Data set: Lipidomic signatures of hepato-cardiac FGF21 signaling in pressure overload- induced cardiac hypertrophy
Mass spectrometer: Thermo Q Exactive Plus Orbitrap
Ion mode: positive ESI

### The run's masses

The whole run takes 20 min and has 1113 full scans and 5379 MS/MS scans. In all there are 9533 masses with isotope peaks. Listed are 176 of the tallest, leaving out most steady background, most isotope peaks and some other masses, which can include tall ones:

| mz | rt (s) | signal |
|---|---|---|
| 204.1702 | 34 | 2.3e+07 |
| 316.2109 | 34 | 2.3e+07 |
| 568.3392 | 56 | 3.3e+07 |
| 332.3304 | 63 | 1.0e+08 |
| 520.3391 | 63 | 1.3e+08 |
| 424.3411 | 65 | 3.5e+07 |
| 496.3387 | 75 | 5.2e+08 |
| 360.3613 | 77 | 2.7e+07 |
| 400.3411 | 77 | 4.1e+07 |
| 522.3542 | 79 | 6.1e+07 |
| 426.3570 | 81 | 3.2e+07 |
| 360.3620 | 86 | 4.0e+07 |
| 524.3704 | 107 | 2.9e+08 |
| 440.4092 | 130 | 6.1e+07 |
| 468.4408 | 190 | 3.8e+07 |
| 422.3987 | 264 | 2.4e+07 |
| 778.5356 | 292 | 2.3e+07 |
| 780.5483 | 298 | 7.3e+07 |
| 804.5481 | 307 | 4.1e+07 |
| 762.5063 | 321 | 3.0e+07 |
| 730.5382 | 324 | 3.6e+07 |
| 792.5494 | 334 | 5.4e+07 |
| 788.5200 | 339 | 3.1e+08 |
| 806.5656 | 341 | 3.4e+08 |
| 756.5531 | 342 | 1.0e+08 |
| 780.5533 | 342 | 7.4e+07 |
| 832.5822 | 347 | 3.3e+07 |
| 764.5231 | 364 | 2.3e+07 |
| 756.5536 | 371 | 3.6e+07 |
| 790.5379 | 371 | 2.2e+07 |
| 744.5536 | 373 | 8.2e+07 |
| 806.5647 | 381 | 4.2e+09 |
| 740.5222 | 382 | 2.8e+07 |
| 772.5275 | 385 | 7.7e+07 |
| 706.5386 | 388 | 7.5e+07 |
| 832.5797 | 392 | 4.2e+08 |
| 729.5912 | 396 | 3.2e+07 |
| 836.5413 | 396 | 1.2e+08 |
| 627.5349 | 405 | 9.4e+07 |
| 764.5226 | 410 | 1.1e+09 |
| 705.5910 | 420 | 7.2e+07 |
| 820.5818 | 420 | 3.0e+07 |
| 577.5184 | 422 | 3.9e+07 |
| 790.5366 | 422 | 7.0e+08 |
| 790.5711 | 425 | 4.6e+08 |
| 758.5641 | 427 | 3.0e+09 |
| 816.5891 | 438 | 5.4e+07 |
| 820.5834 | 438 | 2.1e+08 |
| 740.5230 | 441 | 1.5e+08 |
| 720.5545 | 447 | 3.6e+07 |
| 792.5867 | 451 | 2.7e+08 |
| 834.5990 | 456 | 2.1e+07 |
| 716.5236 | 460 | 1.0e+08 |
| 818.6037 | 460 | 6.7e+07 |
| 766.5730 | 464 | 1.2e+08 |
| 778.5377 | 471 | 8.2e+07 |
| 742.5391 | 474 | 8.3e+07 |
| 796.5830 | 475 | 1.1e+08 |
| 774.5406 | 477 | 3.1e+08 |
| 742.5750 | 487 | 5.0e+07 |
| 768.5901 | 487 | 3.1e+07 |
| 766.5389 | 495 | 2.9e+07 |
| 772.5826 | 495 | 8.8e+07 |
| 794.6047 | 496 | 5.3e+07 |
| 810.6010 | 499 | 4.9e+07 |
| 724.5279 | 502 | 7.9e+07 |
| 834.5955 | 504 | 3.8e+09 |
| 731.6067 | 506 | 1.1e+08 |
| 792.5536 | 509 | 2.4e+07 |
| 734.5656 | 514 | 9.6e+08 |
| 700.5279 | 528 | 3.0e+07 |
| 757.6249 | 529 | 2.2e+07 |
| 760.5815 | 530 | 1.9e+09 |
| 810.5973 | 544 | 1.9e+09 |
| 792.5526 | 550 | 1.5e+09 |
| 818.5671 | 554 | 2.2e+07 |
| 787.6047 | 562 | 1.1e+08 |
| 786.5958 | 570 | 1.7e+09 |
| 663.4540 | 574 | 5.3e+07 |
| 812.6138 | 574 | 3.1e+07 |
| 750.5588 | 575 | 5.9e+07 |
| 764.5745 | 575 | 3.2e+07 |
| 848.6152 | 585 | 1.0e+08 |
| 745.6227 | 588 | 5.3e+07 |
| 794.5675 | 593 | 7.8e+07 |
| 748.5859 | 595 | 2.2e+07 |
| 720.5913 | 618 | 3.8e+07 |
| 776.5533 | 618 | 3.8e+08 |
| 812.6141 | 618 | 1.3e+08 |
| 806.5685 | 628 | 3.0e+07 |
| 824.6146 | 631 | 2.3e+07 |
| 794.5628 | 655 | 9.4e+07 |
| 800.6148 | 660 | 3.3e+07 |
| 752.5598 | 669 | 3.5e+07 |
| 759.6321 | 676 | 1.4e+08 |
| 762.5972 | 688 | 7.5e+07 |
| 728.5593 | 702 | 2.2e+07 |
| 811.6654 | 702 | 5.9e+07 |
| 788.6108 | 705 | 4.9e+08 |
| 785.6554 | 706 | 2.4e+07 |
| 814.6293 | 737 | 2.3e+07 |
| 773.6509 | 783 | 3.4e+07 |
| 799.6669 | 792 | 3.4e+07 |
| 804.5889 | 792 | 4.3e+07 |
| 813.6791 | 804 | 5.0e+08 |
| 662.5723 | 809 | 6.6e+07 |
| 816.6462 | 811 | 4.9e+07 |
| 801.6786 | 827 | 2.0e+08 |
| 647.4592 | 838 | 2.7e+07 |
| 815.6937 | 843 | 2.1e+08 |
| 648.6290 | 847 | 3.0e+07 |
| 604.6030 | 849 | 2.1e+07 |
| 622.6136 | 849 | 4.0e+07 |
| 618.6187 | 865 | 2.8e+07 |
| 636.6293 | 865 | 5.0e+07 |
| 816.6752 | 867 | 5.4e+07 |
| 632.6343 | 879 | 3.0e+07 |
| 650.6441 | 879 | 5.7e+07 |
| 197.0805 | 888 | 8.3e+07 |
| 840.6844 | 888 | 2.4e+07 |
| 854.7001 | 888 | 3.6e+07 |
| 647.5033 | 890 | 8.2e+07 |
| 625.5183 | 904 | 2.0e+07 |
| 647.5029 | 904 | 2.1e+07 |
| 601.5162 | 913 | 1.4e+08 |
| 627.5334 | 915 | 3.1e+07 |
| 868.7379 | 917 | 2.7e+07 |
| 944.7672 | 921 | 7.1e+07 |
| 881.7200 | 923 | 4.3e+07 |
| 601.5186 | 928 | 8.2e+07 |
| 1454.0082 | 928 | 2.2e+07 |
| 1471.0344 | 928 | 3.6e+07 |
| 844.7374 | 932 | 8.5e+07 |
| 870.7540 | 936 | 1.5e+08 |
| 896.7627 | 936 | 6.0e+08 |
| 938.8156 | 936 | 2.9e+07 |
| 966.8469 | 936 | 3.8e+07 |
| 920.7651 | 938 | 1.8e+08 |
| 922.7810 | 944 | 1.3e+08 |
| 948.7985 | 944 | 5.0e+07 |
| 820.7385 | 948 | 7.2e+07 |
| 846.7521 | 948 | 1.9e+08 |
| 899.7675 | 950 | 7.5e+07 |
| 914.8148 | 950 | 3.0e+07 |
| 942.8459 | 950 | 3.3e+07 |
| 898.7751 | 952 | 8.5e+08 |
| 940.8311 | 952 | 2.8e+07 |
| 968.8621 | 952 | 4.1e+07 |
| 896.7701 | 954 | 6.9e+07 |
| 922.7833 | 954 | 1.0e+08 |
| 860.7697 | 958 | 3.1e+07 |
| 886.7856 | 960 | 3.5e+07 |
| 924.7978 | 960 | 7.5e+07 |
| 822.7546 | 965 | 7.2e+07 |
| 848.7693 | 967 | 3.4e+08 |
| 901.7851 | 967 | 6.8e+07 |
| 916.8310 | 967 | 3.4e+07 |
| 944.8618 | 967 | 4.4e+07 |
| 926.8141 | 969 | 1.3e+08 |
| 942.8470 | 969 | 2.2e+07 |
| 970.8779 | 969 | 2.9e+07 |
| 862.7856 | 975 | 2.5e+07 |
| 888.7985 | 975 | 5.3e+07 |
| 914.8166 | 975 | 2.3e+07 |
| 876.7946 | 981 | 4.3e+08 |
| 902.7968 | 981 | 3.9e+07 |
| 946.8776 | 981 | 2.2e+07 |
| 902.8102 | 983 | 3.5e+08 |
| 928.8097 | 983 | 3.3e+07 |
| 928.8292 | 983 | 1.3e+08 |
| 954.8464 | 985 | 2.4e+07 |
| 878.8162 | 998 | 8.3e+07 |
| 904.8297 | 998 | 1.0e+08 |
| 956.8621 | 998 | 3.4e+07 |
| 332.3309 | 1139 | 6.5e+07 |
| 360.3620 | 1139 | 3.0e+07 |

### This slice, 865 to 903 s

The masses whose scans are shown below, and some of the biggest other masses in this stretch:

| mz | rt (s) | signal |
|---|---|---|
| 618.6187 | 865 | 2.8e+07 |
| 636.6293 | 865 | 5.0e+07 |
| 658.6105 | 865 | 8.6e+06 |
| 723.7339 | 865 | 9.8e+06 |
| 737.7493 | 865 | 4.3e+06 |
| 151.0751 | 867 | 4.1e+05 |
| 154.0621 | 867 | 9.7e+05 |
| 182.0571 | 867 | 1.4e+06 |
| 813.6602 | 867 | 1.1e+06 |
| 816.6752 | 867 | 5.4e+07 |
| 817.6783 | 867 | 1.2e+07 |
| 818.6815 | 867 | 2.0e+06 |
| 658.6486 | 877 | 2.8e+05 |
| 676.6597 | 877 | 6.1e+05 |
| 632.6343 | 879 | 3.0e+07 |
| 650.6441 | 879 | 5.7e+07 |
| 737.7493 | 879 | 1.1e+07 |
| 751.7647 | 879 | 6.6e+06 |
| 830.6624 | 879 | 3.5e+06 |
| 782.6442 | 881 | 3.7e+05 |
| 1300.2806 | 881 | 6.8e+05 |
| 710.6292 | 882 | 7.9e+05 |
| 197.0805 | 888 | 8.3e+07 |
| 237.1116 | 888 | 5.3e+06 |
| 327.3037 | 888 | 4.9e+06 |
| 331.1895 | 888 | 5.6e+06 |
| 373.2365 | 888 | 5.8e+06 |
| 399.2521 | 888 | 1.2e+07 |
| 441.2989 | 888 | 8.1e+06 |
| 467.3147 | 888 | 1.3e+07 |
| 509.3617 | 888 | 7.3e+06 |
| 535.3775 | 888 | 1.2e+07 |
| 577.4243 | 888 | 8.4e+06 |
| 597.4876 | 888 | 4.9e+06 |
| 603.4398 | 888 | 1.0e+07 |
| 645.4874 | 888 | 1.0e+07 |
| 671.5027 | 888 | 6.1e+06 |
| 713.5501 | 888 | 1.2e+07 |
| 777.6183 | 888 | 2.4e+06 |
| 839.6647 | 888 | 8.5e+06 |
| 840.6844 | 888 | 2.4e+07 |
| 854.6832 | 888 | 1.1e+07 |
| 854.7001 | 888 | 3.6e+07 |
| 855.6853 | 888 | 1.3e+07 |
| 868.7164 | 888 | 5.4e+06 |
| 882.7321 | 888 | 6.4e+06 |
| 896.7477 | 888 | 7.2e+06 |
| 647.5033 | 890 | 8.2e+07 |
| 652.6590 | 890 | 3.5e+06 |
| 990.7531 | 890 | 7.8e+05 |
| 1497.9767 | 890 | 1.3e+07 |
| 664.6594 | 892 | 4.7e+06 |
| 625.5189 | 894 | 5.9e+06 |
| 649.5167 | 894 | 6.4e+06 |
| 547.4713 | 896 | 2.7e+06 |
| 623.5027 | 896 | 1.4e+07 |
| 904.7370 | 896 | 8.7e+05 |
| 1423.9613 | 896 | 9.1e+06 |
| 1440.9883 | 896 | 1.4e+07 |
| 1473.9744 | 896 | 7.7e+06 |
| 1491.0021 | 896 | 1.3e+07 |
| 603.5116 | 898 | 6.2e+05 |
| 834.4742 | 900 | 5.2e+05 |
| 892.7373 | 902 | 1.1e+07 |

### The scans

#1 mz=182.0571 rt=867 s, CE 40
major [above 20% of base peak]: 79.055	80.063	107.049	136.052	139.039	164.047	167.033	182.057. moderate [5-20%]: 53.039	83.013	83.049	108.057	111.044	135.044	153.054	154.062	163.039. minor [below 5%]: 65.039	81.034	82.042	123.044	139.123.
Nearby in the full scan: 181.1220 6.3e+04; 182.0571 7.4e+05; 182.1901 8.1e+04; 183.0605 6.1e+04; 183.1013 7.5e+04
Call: C7H8N3O3+; most likely C7H7N3O3 as [M+H]+. No structure assigned.
Peaks: 182.057 C7H8N3O3+ (precursor); 167.033 C6H5N3O3+•; 164.047 C7H6N3O2+; 154.062 C6H8N3O2+; 136.052 C6H6N3O+; 111.044 C6H7O2+; 83.049 C5H7O+; 83.013 C4H3O2+; 81.034 C5H5O+; 79.055 C6H7+; 65.039 C5H5+; 53.039 C4H5+

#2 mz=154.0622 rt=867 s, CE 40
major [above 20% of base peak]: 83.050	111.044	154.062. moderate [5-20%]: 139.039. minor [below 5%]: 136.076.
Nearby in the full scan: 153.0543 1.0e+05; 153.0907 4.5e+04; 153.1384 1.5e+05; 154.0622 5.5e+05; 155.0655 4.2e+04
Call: Elutes with scan 1, which has this ion among its fragments, so it may be a piece formed before the scan. Going by this scan only: C6H8N3O2+; most likely C6H7N3O2 as [M+H]+. No structure assigned.
Peaks: 154.062 C6H8N3O2+ (precursor); 139.039 C5H5N3O2+•; 83.050 C5H7O+

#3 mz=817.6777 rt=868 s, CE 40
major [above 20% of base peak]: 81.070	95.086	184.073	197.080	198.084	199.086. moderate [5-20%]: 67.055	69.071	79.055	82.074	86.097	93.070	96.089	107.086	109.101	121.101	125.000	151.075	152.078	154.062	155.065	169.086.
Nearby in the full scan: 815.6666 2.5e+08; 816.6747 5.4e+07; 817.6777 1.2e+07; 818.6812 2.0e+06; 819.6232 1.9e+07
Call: Low-mass fragments fit 121.101 C9H13+, 109.101 C8H13+, 107.086 C8H11+, 95.086 C7H11+, 93.070 C7H9+, 86.097 C5H12N+, 81.070 C6H9+, 79.055 C6H7+, 69.071 C5H9+, 67.055 C5H7+.

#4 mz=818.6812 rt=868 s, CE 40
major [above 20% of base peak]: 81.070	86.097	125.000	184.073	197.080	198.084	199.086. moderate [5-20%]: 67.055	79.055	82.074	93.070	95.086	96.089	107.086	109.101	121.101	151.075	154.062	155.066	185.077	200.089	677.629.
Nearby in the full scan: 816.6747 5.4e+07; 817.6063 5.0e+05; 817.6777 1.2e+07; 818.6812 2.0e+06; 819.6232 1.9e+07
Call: Low-mass fragments fit 121.101 C9H13+, 109.101 C8H13+, 107.086 C8H11+, 95.086 C7H11+, 93.070 C7H9+, 86.097 C5H12N+, 81.070 C6H9+, 79.055 C6H7+, 67.055 C5H7+.

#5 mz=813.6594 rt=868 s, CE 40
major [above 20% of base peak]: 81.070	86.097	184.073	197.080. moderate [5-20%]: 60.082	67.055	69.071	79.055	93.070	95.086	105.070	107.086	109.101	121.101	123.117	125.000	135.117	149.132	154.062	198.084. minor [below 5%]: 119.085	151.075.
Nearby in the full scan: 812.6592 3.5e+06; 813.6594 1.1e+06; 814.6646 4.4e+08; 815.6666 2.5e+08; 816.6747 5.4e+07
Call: Low-mass fragments fit 149.132 C11H17+, 135.117 C10H15+, 123.117 C9H15+, 121.101 C9H13+, 109.101 C8H13+, 107.086 C8H11+, 105.070 C8H9+, 95.086 C7H11+, 93.070 C7H9+, 86.097 C5H12N+, 81.070 C6H9+, 79.055 C6H7+, 69.071 C5H9+, 67.055 C5H7+, 60.082 C3H10N+.

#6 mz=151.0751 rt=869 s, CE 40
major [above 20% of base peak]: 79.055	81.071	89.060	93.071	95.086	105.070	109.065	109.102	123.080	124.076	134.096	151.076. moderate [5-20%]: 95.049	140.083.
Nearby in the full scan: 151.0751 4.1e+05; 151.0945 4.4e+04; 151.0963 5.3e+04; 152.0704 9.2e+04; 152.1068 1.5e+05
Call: The ion is C9H11O2+.
Candidates for C9H10O2 [M+H]+, with the chance of each: 0.11 p-Coumaryl alcohol, OCC=Cc1ccc(O)cc1; 0.89 other
Peaks: 151.076 C9H11O2+ (precursor); 123.080 C8H11O+; 109.065 C7H9O+; 105.070 C8H9+; 95.086 C7H11+; 95.049 C6H7O+; 93.071 C7H9+; 81.071 C6H9+; 79.055 C6H7+

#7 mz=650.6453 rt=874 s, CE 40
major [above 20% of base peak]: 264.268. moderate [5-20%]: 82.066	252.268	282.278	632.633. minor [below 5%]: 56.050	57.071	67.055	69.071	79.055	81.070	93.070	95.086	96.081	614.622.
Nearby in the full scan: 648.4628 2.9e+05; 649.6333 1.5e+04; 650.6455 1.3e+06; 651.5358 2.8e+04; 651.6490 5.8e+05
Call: Cer 18:1;O2/24:0, C42H83NO3, [M+H]+; ceramide by its class-specific fragments.
Peaks: 632.633 C42H82NO2+; 282.278 C18H36NO+; 264.268 C18H34N+; 252.268 C17H34N+; 82.066 C5H8N+; 67.055 C5H7+

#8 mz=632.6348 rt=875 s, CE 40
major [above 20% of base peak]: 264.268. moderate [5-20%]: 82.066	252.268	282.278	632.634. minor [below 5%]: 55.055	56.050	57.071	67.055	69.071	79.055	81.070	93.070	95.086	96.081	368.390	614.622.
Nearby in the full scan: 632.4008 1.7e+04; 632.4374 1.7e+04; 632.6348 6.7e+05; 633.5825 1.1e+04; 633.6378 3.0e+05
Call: Comes out with scan 7, and together they fit one molecule, C42H83NO3, as [M+H]+ there and [M+H-H2O]+ here. So this ion is probably C42H82NO2+.
Peaks: 632.634 C42H82NO2+ (precursor); 282.278 C18H36NO+; 264.268 C18H34N+; 252.268 C17H34N+; 82.066 C5H8N+; 79.055 C6H7+; 56.050 C3H6N+

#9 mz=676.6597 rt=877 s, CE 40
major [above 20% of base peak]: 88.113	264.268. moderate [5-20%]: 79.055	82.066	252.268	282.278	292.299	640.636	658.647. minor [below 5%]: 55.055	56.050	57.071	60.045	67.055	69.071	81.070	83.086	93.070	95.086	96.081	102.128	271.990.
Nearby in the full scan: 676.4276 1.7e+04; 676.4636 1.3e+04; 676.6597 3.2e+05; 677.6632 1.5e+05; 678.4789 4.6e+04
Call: ceramide; Cer 18:1;O2/26:1; C44H85NO3; [M+H]+.
Peaks: 292.299 C20H38N+; 282.278 C18H36NO+; 264.268 C18H34N+; 252.268 C17H34N+; 95.086 C7H11+; 88.113 C5H14N+; 82.066 C5H8N+; 81.070 C6H9+; 79.055 C6H7+; 67.055 C5H7+

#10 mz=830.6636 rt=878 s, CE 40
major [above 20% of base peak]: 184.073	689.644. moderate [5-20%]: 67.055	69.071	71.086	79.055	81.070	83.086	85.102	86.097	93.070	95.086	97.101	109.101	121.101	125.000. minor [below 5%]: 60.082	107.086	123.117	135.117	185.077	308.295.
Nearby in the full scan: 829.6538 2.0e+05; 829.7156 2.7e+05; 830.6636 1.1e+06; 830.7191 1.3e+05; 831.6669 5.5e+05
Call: The ion is C47H93NO8P+. Likely class: Glycerophospholipids.
Peaks: 689.644 C45H85O4+; 308.295 C20H38NO+; 125.000 C2H6O4P+; 121.101 C9H13+; 109.101 C8H13+; 97.101 C7H13+; 95.086 C7H11+; 93.070 C7H9+; 86.097 C5H12N+; 85.102 C6H13+; 83.086 C6H11+; 81.070 C6H9+; 79.055 C6H7+; 71.086 C5H11+; 69.071 C5H9+; 67.055 C5H7+

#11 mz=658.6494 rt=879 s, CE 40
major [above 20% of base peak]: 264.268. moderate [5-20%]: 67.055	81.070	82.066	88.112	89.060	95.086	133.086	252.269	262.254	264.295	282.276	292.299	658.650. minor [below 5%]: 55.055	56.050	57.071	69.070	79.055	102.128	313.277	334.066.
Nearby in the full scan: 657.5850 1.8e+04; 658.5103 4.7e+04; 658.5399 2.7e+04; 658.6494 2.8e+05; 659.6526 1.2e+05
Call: Comes out with scan 9, and the two masses fit one molecule, C44H85NO3, as [M+H]+ there and [M+H-H2O]+ here. [M+H-H2O]+ of Cer 18:1;O2/26:1, C44H85NO3 (rule-based lipid annotation).
Peaks: 658.650 C44H84NO2+ (precursor); 292.299 C20H38N+; 262.254 C18H32N+; 252.269 C17H34N+; 95.086 C7H11+; 88.112 C5H14N+; 82.066 C5H8N+; 81.070 C6H9+; 79.055 C6H7+; 67.055 C5H7+; 57.071 C4H9+; 56.050 C3H6N+; 55.055 C4H7+

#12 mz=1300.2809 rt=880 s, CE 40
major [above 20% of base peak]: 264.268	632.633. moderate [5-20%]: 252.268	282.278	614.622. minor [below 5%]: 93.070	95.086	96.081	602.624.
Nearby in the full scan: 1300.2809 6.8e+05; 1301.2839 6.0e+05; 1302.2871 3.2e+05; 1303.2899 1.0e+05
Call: The ion is C84H167N2O6+.
Peaks: 264.268 C18H34N+; 252.268 C17H34N+

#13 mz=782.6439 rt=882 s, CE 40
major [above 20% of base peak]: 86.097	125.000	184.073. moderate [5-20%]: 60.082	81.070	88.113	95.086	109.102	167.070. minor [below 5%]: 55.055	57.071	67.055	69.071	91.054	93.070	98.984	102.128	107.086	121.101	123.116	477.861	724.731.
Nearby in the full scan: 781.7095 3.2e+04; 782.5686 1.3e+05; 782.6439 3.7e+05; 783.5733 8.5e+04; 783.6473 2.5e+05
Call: Low-mass fragments fit 109.102 C8H13+, 95.086 C7H11+, 88.113 C5H14N+, 86.097 C5H12N+, 81.070 C6H9+, 60.082 C3H10N+.

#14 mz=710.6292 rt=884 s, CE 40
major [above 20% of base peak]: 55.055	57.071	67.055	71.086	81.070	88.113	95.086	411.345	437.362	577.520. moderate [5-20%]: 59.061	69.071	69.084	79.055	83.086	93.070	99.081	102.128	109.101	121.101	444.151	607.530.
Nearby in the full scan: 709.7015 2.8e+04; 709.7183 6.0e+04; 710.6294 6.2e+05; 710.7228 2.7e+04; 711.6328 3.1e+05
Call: The ion is C43H84NO6+. Likely class: Glycerolipids.
Peaks: 607.530 C38H71O5+; 577.520 C37H69O4+; 437.362 C27H49O4+; 121.101 C9H13+; 109.101 C8H13+; 99.081 C6H11O+; 95.086 C7H11+; 93.070 C7H9+; 83.086 C6H11+; 81.070 C6H9+; 79.055 C6H7+; 71.086 C5H11+; 69.071 C5H9+; 67.055 C5H7+; 57.071 C4H9+; 55.055 C4H7+

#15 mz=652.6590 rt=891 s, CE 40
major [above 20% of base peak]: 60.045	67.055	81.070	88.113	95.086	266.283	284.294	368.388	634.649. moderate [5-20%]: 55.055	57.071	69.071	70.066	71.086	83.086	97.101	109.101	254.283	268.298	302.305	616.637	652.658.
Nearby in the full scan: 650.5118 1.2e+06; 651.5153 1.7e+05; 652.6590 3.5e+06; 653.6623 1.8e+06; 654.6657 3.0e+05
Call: C42H85NO3, [M+H]+: Cer 42:0;O2 or an isomer (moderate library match).
Peaks: 652.658 C42H86NO3+ (precursor); 634.649 C42H84NO2+; 616.637 C42H82NO+; 368.388 C24H50NO+; 302.305 C18H40NO2+; 284.294 C18H38NO+; 266.283 C18H36N+; 109.101 C8H13+; 97.101 C7H13+; 95.086 C7H11+

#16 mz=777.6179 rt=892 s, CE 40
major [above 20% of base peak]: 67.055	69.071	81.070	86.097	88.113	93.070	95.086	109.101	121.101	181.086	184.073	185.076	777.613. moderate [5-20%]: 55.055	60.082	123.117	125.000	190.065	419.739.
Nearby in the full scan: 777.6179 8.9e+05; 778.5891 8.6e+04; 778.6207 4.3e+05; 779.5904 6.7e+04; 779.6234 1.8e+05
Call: Low-mass fragments fit 123.117 C9H15+, 121.101 C9H13+, 109.101 C8H13+, 95.086 C7H11+, 93.070 C7H9+, 88.113 C5H14N+, 86.097 C5H12N+, 81.070 C6H9+, 69.071 C5H9+, 67.055 C5H7+, 60.082 C3H10N+, 55.055 C4H7+.

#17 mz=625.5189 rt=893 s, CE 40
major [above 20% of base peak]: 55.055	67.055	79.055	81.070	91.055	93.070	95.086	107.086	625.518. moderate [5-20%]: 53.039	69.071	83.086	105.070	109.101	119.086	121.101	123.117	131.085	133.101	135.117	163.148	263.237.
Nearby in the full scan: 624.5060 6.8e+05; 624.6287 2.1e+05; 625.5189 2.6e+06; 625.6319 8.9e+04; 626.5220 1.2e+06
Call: The ion is C41H69O4+.
Peaks: 625.518 C41H69O4+ (precursor); 263.237 C18H31O+; 163.148 C12H19+; 135.117 C10H15+; 133.101 C10H13+; 131.085 C10H11+; 123.117 C9H15+; 121.101 C9H13+; 119.086 C9H11+; 109.101 C8H13+; 107.086 C8H11+; 105.070 C8H9+; 95.086 C7H11+; 93.070 C7H9+; 91.055 C7H7+; 83.086 C6H11+; 81.070 C6H9+; 79.055 C6H7+; 69.071 C5H9+; 67.055 C5H7+; 55.055 C4H7+; 53.039 C4H5+

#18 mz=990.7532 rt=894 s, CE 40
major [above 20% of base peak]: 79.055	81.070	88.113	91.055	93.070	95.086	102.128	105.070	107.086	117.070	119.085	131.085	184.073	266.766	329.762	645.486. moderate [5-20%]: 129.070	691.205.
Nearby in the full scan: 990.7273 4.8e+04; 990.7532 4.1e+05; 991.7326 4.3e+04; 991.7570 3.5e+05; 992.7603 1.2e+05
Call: Tentative composition C65H100NO6+.
Peaks: 645.486 C43H65O4+; 131.085 C10H11+; 129.070 C10H9+; 119.085 C9H11+; 117.070 C9H9+; 107.086 C8H11+; 105.070 C8H9+; 95.086 C7H11+; 93.070 C7H9+; 91.055 C7H7+; 81.070 C6H9+; 79.055 C6H7+

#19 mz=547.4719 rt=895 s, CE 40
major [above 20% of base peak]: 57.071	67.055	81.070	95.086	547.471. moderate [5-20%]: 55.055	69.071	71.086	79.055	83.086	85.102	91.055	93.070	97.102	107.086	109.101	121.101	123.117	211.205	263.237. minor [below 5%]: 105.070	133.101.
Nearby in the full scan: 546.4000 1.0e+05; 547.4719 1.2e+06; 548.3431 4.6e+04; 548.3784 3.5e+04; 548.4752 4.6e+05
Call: The ion is C35H63O4+.
Peaks: 547.471 C35H63O4+ (precursor); 263.237 C18H31O+; 211.205 C14H27O+; 133.101 C10H13+; 123.117 C9H15+; 121.101 C9H13+; 109.101 C8H13+; 107.086 C8H11+; 105.070 C8H9+; 97.102 C7H13+; 95.086 C7H11+; 93.070 C7H9+; 91.055 C7H7+; 85.102 C6H13+; 83.086 C6H11+; 81.070 C6H9+; 79.055 C6H7+; 71.086 C5H11+; 69.071 C5H9+; 67.055 C5H7+; 57.071 C4H9+; 55.055 C4H7+

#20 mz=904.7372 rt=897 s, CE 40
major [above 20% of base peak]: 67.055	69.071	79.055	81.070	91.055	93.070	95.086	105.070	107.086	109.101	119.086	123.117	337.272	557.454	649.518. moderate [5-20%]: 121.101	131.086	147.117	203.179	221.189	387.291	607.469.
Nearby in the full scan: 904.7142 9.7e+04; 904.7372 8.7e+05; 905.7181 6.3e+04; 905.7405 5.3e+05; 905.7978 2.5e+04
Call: Lipid: TG 55:9 (C58H94O6, [M+NH4]+).
Peaks: 649.518 C43H69O4+; 387.291 C25H39O3+; 203.179 C15H23+; 147.117 C11H15+; 131.086 C10H11+; 123.117 C9H15+; 121.101 C9H13+; 119.086 C9H11+; 109.101 C8H13+; 107.086 C8H11+; 105.070 C8H9+; 95.086 C7H11+; 93.070 C7H9+; 91.055 C7H7+; 81.070 C6H9+; 79.055 C6H7+; 69.071 C5H9+; 67.055 C5H7+

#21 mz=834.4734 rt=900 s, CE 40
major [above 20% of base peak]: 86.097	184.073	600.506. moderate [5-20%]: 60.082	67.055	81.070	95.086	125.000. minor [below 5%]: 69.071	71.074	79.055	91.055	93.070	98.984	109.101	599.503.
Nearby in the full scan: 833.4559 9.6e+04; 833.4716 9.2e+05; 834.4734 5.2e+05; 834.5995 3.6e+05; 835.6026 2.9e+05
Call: Low-mass fragments fit 95.086 C7H11+, 86.097 C5H12N+, 81.070 C6H9+, 67.055 C5H7+, 60.082 C3H10N+.

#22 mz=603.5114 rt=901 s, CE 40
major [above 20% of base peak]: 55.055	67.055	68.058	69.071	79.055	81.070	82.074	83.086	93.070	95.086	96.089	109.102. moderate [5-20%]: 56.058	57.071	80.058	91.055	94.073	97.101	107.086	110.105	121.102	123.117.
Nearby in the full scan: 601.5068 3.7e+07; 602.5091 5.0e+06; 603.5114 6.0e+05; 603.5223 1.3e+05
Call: Tentative formulas, best first: C42H67O2+ 0.48. Low-mass fragments fit 123.117 C9H15+, 121.102 C9H13+, 109.102 C8H13+, 107.086 C8H11+, 97.101 C7H13+, 95.086 C7H11+, 93.070 C7H9+, 91.055 C7H7+, 83.086 C6H11+, 81.070 C6H9+, 79.055 C6H7+, 69.071 C5H9+, 67.055 C5H7+, 57.071 C4H9+, 55.055 C4H7+.

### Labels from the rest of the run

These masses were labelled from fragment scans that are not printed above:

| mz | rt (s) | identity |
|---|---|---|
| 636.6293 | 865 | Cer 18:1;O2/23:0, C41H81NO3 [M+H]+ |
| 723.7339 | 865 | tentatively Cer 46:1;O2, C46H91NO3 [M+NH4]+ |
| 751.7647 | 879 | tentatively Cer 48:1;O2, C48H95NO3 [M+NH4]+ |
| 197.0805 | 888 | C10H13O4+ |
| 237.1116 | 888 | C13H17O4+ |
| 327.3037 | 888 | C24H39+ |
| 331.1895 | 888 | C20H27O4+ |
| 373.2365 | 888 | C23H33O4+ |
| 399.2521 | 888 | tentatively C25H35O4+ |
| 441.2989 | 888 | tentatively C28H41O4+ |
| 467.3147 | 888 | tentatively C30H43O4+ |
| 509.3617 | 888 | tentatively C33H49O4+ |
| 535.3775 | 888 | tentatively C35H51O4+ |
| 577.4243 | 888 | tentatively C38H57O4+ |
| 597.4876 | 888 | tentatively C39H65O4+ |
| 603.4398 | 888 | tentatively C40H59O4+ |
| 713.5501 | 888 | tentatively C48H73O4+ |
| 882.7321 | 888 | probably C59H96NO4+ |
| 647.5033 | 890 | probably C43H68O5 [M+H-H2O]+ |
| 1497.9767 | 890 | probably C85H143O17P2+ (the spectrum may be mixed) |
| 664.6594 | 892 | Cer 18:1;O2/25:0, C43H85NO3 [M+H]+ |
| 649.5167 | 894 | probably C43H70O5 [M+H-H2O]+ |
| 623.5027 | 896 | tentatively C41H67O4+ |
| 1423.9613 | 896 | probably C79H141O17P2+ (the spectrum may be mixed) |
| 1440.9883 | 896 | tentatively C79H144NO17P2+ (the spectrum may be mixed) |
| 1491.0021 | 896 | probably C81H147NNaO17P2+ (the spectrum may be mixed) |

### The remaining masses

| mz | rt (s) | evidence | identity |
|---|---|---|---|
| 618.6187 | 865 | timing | probably [M+H-H2O]+ of the molecule that gives 636.6293 (Cer 18:1;O2/23:0) |
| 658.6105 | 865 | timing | probably [M+Na]+ of the molecule that gives 636.6293 (Cer 18:1;O2/23:0) |
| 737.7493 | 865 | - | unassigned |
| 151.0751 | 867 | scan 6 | C9H11O2+ |
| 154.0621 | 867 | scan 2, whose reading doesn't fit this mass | unassigned |
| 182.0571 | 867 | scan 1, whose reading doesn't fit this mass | unassigned |
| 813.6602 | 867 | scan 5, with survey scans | probably an isotope peak of 812.6588 |
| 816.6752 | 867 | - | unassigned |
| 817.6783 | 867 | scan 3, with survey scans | probably an isotope peak of 816.6752 |
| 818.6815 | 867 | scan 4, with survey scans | probably an isotope peak of 816.6752 |
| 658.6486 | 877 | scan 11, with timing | probably [M+H-H2O]+ of the molecule that gives 676.6597 (Cer 18:1;O2/26:1) |
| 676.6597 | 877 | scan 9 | Cer 18:1;O2/26:1, C44H85NO3 [M+H]+ |
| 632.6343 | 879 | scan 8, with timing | probably [M+H-H2O]+ of the molecule that gives 650.6441 (Cer 18:1;O2/24:0) |
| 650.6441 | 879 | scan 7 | Cer 18:1;O2/24:0, C42H83NO3 [M+H]+ |
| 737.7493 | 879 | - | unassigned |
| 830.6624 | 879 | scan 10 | C47H93NO8P+ |
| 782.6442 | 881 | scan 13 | unassigned |
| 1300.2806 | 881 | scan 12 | C84H167N2O6+ |
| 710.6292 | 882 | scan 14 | C43H84NO6+ |
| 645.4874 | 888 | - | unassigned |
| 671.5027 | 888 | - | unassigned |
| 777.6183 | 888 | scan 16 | unassigned |
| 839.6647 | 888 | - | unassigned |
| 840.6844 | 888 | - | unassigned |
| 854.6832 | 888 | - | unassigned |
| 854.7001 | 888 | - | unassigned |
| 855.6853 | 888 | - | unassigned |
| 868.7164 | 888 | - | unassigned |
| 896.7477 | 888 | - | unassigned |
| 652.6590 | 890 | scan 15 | tentatively Cer 42:0;O2 or an isomer, C42H85NO3 [M+H]+ |
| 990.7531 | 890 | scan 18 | tentatively C65H100NO6+ |
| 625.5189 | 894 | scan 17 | C41H69O4+ |
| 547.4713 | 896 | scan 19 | C35H63O4+ |
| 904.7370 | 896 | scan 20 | TG 55:9, C58H94O6 [M+NH4]+ |
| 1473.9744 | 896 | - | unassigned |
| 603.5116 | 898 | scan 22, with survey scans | probably an isotope peak of 599.5026 |
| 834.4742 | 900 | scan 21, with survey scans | probably an isotope peak of 833.4718 |
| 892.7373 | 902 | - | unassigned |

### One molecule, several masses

- At 865 s, 3 masses probably come from one molecule, Cer 18:1;O2/23:0 (C41H81NO3): 636.6293 [M+H]+, 658.6105 [M+Na]+ and 618.6187 [M+H-H2O]+.
- At 877 s, 2 masses probably come from one molecule, Cer 18:1;O2/26:1 (C44H85NO3): 676.6597 [M+H]+ and 658.6486 [M+H-H2O]+.
- At 879 s, 2 masses probably come from one molecule, Cer 18:1;O2/24:0 (C42H83NO3): 650.6441 [M+H]+ and 632.6343 [M+H-H2O]+.